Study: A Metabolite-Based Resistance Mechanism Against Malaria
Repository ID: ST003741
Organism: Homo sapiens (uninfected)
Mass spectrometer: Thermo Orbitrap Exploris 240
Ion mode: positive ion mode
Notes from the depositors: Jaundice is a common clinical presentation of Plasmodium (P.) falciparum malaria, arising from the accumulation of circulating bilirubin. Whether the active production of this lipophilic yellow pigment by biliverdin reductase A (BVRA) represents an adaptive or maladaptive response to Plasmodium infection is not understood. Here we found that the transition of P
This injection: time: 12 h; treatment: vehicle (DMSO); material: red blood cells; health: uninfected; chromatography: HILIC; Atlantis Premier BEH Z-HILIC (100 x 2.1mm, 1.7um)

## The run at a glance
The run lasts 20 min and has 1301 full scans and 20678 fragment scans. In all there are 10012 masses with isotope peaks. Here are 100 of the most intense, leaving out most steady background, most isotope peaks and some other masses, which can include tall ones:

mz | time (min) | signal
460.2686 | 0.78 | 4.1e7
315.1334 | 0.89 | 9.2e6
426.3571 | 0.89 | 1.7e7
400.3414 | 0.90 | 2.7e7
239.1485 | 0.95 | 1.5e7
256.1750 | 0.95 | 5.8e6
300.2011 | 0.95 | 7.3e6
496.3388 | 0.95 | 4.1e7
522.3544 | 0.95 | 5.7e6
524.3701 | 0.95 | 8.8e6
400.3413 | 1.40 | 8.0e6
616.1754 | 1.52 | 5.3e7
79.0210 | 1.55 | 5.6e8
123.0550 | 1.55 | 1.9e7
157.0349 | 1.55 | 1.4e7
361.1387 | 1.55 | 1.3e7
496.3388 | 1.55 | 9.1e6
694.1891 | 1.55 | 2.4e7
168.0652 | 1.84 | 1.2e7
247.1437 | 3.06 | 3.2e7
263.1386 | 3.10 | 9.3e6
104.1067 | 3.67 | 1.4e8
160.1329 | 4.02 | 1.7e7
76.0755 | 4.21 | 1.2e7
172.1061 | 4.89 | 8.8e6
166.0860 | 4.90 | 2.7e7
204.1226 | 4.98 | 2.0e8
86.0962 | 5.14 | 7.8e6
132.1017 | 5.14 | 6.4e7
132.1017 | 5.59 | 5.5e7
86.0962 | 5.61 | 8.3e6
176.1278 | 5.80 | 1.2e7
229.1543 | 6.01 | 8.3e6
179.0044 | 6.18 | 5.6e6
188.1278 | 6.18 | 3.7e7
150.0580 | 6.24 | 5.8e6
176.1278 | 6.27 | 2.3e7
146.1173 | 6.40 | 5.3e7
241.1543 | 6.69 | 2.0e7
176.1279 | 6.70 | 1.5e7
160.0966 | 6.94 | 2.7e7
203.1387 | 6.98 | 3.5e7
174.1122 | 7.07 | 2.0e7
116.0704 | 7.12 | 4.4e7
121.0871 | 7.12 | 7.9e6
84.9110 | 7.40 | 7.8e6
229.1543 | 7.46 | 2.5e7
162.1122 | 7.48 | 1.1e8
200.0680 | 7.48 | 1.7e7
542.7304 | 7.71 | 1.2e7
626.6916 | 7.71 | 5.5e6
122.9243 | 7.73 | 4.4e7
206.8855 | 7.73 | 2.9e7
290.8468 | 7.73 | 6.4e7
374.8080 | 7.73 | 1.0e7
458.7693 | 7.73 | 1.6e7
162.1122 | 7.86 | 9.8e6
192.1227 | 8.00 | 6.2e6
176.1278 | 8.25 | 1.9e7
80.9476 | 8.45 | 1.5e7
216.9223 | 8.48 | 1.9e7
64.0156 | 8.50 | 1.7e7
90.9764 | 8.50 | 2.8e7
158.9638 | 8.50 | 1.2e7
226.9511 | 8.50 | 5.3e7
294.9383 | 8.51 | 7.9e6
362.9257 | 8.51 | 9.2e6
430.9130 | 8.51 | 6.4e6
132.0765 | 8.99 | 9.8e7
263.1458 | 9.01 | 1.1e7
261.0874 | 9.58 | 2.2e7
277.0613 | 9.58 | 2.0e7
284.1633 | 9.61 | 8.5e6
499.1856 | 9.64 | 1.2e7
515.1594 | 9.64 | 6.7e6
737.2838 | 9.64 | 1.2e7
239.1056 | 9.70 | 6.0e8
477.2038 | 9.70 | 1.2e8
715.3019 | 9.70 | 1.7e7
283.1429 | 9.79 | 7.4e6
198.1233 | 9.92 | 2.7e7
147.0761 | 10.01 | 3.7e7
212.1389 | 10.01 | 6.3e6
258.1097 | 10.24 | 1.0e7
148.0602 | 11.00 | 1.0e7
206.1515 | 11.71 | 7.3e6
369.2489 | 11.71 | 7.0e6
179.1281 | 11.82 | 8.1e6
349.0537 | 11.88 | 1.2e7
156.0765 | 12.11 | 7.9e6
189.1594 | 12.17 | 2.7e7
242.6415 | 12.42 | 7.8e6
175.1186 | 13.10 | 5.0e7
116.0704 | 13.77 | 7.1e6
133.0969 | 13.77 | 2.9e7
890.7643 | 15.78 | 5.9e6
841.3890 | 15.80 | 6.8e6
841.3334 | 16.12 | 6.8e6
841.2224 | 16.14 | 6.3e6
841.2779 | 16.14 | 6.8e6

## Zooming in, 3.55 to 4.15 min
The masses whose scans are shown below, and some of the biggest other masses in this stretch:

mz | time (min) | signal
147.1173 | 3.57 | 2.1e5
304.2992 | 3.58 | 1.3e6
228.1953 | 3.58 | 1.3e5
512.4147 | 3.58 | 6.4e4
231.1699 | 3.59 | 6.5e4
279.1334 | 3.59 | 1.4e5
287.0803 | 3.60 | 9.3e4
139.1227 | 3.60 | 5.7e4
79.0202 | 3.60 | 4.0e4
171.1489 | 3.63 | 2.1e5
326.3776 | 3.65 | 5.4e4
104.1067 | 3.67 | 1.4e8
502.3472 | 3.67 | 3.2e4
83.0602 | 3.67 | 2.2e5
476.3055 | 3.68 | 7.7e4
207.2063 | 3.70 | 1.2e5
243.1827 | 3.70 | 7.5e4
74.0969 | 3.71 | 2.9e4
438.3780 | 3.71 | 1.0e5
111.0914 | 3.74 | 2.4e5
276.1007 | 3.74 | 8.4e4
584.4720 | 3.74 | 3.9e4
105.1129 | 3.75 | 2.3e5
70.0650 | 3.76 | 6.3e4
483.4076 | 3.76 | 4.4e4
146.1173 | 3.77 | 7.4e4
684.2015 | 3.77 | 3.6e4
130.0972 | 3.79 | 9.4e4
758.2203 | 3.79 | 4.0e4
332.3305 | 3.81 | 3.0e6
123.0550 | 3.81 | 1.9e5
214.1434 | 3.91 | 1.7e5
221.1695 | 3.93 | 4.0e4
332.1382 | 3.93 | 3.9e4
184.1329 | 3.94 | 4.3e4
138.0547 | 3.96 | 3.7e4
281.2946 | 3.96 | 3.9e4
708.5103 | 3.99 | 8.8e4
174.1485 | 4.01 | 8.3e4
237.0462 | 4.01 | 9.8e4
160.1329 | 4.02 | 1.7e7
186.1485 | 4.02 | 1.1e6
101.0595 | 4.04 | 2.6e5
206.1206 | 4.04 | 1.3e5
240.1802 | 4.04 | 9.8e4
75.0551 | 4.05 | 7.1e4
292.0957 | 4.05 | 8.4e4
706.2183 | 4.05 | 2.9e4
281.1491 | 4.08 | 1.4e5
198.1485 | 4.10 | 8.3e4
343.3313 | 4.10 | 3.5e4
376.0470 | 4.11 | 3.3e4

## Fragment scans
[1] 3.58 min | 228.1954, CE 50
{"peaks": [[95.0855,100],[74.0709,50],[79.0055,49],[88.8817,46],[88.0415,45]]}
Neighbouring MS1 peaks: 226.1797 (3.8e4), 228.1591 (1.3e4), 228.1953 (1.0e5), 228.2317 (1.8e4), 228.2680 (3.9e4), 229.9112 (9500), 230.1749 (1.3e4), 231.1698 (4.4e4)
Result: The ion is C13H26NO2+.

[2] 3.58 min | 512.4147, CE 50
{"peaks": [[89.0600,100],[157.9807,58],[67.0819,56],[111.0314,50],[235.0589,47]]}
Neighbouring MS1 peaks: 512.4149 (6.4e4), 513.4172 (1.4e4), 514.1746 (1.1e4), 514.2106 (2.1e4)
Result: Ion formula probably C26H58NO8+.

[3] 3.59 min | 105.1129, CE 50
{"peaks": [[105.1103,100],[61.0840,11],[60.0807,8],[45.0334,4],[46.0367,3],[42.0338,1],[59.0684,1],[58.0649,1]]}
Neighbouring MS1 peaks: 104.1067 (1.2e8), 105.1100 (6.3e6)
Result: Low-mass fragments fit 60.0807 C3H10N+, 58.0649 C3H8N+. Formula: undetermined. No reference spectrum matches.

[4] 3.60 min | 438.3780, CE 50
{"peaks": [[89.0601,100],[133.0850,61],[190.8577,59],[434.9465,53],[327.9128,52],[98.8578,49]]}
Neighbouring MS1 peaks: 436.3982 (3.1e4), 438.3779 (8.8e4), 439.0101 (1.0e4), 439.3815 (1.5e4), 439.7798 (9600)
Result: Ion formula probably C23H52NO6+. Much of the strong signal is not assigned to this ion.

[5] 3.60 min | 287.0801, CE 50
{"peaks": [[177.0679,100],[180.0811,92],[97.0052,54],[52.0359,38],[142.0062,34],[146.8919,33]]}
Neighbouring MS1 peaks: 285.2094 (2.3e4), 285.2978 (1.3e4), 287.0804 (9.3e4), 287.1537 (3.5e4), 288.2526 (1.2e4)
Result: Ion formula probably C9H21O6P2+. This scan alone may not settle the call.

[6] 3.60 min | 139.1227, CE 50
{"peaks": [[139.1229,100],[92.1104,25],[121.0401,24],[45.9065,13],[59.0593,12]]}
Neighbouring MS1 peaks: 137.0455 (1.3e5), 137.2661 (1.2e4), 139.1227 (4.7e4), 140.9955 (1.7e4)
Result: Ion formula probably C8H15N2+.

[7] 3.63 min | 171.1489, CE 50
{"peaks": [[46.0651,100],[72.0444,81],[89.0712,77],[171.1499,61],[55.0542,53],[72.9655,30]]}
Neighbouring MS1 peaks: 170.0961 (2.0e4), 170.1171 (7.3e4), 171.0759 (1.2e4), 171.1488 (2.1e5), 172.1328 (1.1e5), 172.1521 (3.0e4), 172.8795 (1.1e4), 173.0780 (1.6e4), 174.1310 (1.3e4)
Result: C9H19N2O+; most likely C9H18N2O as [M+H]+. No structure assigned. Estimated probability 0.99.
Possible structures for C9H18N2O [M+H]+ (probability):
- 3-Cyclohexyl-1,1-dimethylurea, CN(C)C(=O)NC1CCCCC1 0.19
- other 0.81
Peaks:
- 171.1499 C9H19N2O+ (precursor)
- 89.0712 C3H9N2O+ loss of C6H10
- 72.0444 C3H6NO+ loss of C6H13N
- 55.0542 C4H7+ loss of C5H12N2O
- 46.0651 C2H8N+ loss of C7H11NO

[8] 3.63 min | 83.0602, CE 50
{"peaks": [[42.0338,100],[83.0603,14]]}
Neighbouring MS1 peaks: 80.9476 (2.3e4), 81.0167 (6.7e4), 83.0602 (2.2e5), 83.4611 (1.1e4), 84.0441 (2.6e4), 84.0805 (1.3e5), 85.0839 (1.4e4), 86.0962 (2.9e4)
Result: The ion is C4H7N2+. Estimated probability 1.00.
Peaks:
- 83.0603 C4H7N2+ (precursor)
- 42.0338 C2H4N+ loss of C2H3N

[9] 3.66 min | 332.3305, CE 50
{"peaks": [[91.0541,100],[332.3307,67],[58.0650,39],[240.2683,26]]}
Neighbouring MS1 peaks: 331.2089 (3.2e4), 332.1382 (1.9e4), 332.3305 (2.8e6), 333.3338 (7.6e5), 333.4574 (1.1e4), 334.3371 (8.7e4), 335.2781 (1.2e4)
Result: Benzyl-dimethyl-tetradecylammonium, CCCCCCCCCCCCCC[N+](C)(C)Cc1ccccc1 or a close isomer (C23H42N, [M]+). Estimated probability 0.97. Class: Benzene and substituted derivatives.
Peaks:
- 332.3307 C23H42N+ (precursor)
- 240.2683 C16H34N+ loss of C7H8
- 91.0541 C7H7+
- 58.0650 C3H8N+

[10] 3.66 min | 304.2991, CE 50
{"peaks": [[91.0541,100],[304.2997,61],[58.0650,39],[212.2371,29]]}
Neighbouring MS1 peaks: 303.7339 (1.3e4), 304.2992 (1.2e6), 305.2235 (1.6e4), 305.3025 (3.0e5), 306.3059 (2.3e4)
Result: Benzododecinium, CCCCCCCCCCCC[N+](C)(C)Cc1ccccc1 or a close isomer (C21H38N, [M]+). Estimated probability 0.97.
Peaks:
- 304.2997 C21H38N+ (precursor)
- 212.2371 C14H30N+ loss of C7H8
- 91.0541 C7H7+
- 58.0650 C3H8N+

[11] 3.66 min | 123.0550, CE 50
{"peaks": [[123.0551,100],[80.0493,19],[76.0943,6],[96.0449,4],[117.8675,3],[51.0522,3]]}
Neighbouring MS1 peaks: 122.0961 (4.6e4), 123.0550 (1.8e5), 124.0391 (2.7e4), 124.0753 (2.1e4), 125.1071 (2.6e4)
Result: C6H7N2O+; most likely C6H6N2O as [M+H]+. No structure assigned. Estimated probability 0.97.
Peaks:
- 123.0551 C6H7N2O+ (precursor)
- 96.0449 C5H6NO+ loss of HCN
- 80.0493 C5H6N+ loss of HNCO

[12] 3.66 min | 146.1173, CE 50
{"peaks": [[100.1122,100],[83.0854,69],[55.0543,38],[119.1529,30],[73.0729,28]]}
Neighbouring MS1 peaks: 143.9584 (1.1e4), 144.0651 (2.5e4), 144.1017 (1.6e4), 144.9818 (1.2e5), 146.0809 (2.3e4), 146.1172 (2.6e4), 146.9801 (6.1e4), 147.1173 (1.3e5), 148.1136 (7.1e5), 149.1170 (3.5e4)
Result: The ion is C7H16NO2+. Estimated probability 1.00.
Peaks:
- 100.1122 C6H14N+ loss of CH2O2
- 83.0854 C6H11+ loss of CH5NO2
- 55.0543 C4H7+ loss of C3H9NO2

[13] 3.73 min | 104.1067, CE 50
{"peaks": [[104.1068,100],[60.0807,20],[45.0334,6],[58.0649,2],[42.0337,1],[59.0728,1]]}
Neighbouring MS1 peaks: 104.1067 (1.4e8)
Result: [M]+, C5H14NO, C[N+](C)(C)CCO, Choline [level 2].
Peaks:
- 104.1068 C5H14NO+ (precursor)
- 60.0807 C3H10N+ protonated trimethylamine
- 58.0649 C3H8N+ dimethyliminium
- 45.0334 C2H5O+ loss of C3H9N

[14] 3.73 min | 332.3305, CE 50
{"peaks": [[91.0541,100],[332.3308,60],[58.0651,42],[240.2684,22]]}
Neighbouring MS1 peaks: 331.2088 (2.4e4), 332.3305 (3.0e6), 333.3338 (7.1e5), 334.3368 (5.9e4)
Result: Benzyl-dimethyl-tetradecylammonium, CCCCCCCCCCCCCC[N+](C)(C)Cc1ccccc1 or a close isomer (C23H42N, [M]+). Estimated probability 0.97.
Peaks:
- 332.3308 C23H42N+ (precursor)
- 240.2684 C16H34N+ loss of C7H8
- 91.0541 C7H7+
- 58.0651 C3H8N+

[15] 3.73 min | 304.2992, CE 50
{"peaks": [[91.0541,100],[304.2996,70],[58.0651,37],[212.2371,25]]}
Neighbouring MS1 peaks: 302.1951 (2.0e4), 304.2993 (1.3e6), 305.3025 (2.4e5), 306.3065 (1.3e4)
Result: Benzododecinium, CCCCCCCCCCCC[N+](C)(C)Cc1ccccc1 or a close isomer (C21H38N, [M]+). Estimated probability 0.97.
Peaks:
- 304.2996 C21H38N+ (precursor)
- 212.2371 C14H30N+ loss of C7H8
- 91.0541 C7H7+
- 58.0651 C3H8N+

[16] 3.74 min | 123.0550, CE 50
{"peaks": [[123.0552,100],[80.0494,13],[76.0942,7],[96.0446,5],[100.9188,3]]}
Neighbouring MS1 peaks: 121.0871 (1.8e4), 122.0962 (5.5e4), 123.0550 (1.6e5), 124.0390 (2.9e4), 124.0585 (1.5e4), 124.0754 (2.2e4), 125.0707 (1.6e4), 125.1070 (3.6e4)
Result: C6H7N2O+; most likely C6H6N2O as [M+H]+. No structure assigned. Estimated probability 0.98.
Peaks:
- 123.0552 C6H7N2O+ (precursor)
- 96.0446 C5H6NO+ loss of HCN
- 80.0494 C5H6N+ loss of HNCO

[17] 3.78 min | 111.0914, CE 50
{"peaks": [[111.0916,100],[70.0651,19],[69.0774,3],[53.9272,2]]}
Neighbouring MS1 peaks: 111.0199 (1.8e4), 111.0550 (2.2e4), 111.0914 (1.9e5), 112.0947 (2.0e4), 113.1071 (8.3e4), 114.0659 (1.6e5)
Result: The ion is C6H11N2+. Estimated probability 0.99.
Peaks:
- 111.0916 C6H11N2+ (precursor)
- 70.0651 C4H8N+ loss of C2H3N

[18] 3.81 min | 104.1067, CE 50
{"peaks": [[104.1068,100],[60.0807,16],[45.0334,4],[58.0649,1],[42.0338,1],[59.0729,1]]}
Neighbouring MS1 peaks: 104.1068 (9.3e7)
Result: [M]+ of C5H14NO: Choline, C[N+](C)(C)CCO. Estimated probability 0.94.
Possible structures for C5H14NO [M]+ (probability):
- Choline, C[N+](C)(C)CCO 0.94
- other 0.06
Peaks:
- 104.1068 C5H14NO+ (precursor)
- 60.0807 C3H10N+ protonated trimethylamine
- 58.0649 C3H8N+ dimethyliminium
- 45.0334 C2H5O+ loss of C3H9N
- 42.0338 C2H4N+

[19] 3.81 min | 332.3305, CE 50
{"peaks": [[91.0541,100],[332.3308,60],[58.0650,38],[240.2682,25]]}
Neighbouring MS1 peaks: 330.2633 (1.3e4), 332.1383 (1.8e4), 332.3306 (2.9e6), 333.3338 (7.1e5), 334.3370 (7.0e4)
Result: Benzyl-dimethyl-tetradecylammonium, CCCCCCCCCCCCCC[N+](C)(C)Cc1ccccc1 or a close isomer (C23H42N, [M]+). Estimated probability 0.97.
Peaks:
- 332.3308 C23H42N+ (precursor)
- 240.2682 C16H34N+ loss of C7H8
- 91.0541 C7H7+
- 58.0650 C3H8N+

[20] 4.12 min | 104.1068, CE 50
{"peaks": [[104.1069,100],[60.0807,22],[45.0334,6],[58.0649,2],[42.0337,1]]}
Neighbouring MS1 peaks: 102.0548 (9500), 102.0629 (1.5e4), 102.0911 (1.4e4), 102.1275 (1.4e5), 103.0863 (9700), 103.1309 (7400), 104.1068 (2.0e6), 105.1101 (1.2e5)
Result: [M]+, C5H14NO, C[N+](C)(C)CCO, Choline [level 2].
Peaks:
- 104.1069 C5H14NO+ (precursor)
- 60.0807 C3H10N+ protonated trimethylamine
- 58.0649 C3H8N+ dimethyliminium
- 45.0334 C2H5O+ loss of C3H9N

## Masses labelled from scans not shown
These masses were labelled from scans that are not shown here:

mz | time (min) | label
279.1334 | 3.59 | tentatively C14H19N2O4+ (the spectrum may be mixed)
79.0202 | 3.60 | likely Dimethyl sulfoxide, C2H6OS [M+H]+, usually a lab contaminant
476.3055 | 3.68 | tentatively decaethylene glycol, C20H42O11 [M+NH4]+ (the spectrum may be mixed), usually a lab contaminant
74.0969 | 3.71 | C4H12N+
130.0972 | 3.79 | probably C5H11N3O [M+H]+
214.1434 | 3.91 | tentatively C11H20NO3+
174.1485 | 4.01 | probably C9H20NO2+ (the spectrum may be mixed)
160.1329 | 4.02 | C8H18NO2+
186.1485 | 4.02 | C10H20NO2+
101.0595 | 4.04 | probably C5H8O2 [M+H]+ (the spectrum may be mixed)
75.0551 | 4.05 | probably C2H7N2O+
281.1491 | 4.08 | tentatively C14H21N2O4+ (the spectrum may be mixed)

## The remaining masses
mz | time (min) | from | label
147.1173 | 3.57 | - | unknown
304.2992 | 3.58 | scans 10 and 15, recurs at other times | Benzododecinium or an isomer, C21H38N [M]+, usually a lab contaminant (perhaps background, or a peak's tail)
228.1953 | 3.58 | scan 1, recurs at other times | probably C13H26NO2+ (perhaps background, or a peak's tail)
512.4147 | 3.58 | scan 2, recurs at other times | tentatively C26H58NO8+ (perhaps background, or a peak's tail)
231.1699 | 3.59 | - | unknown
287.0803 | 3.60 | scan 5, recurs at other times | tentatively C9H21O6P2+ (perhaps background, or a peak's tail)
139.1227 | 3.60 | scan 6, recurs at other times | tentatively C8H15N2+ (perhaps background, or a peak's tail)
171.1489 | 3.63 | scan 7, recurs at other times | probably C9H18N2O [M+H]+ (perhaps background, or a peak's tail)
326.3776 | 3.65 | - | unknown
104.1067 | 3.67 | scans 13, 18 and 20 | putatively Choline, C5H14NO [M]+
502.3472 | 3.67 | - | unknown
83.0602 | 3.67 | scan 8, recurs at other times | C4H7N2+ (perhaps background, or a peak's tail)
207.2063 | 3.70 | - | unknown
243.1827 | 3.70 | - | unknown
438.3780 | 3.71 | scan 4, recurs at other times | tentatively C23H52NO6+ (the spectrum may be mixed) (perhaps background, or a peak's tail)
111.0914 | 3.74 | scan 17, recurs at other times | C6H11N2+ (perhaps background, or a peak's tail)
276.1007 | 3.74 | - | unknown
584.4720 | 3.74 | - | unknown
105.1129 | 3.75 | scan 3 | unknown
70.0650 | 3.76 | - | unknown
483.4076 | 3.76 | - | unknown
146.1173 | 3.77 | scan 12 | C7H16NO2+
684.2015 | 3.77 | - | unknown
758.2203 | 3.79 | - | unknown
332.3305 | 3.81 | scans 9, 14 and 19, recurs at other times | Benzyl-dimethyl-tetradecylammonium or an isomer, C23H42N [M]+, usually a lab contaminant (perhaps background, or a peak's tail)
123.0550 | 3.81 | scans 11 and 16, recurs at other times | probably C6H6N2O [M+H]+ (perhaps background, or a peak's tail)
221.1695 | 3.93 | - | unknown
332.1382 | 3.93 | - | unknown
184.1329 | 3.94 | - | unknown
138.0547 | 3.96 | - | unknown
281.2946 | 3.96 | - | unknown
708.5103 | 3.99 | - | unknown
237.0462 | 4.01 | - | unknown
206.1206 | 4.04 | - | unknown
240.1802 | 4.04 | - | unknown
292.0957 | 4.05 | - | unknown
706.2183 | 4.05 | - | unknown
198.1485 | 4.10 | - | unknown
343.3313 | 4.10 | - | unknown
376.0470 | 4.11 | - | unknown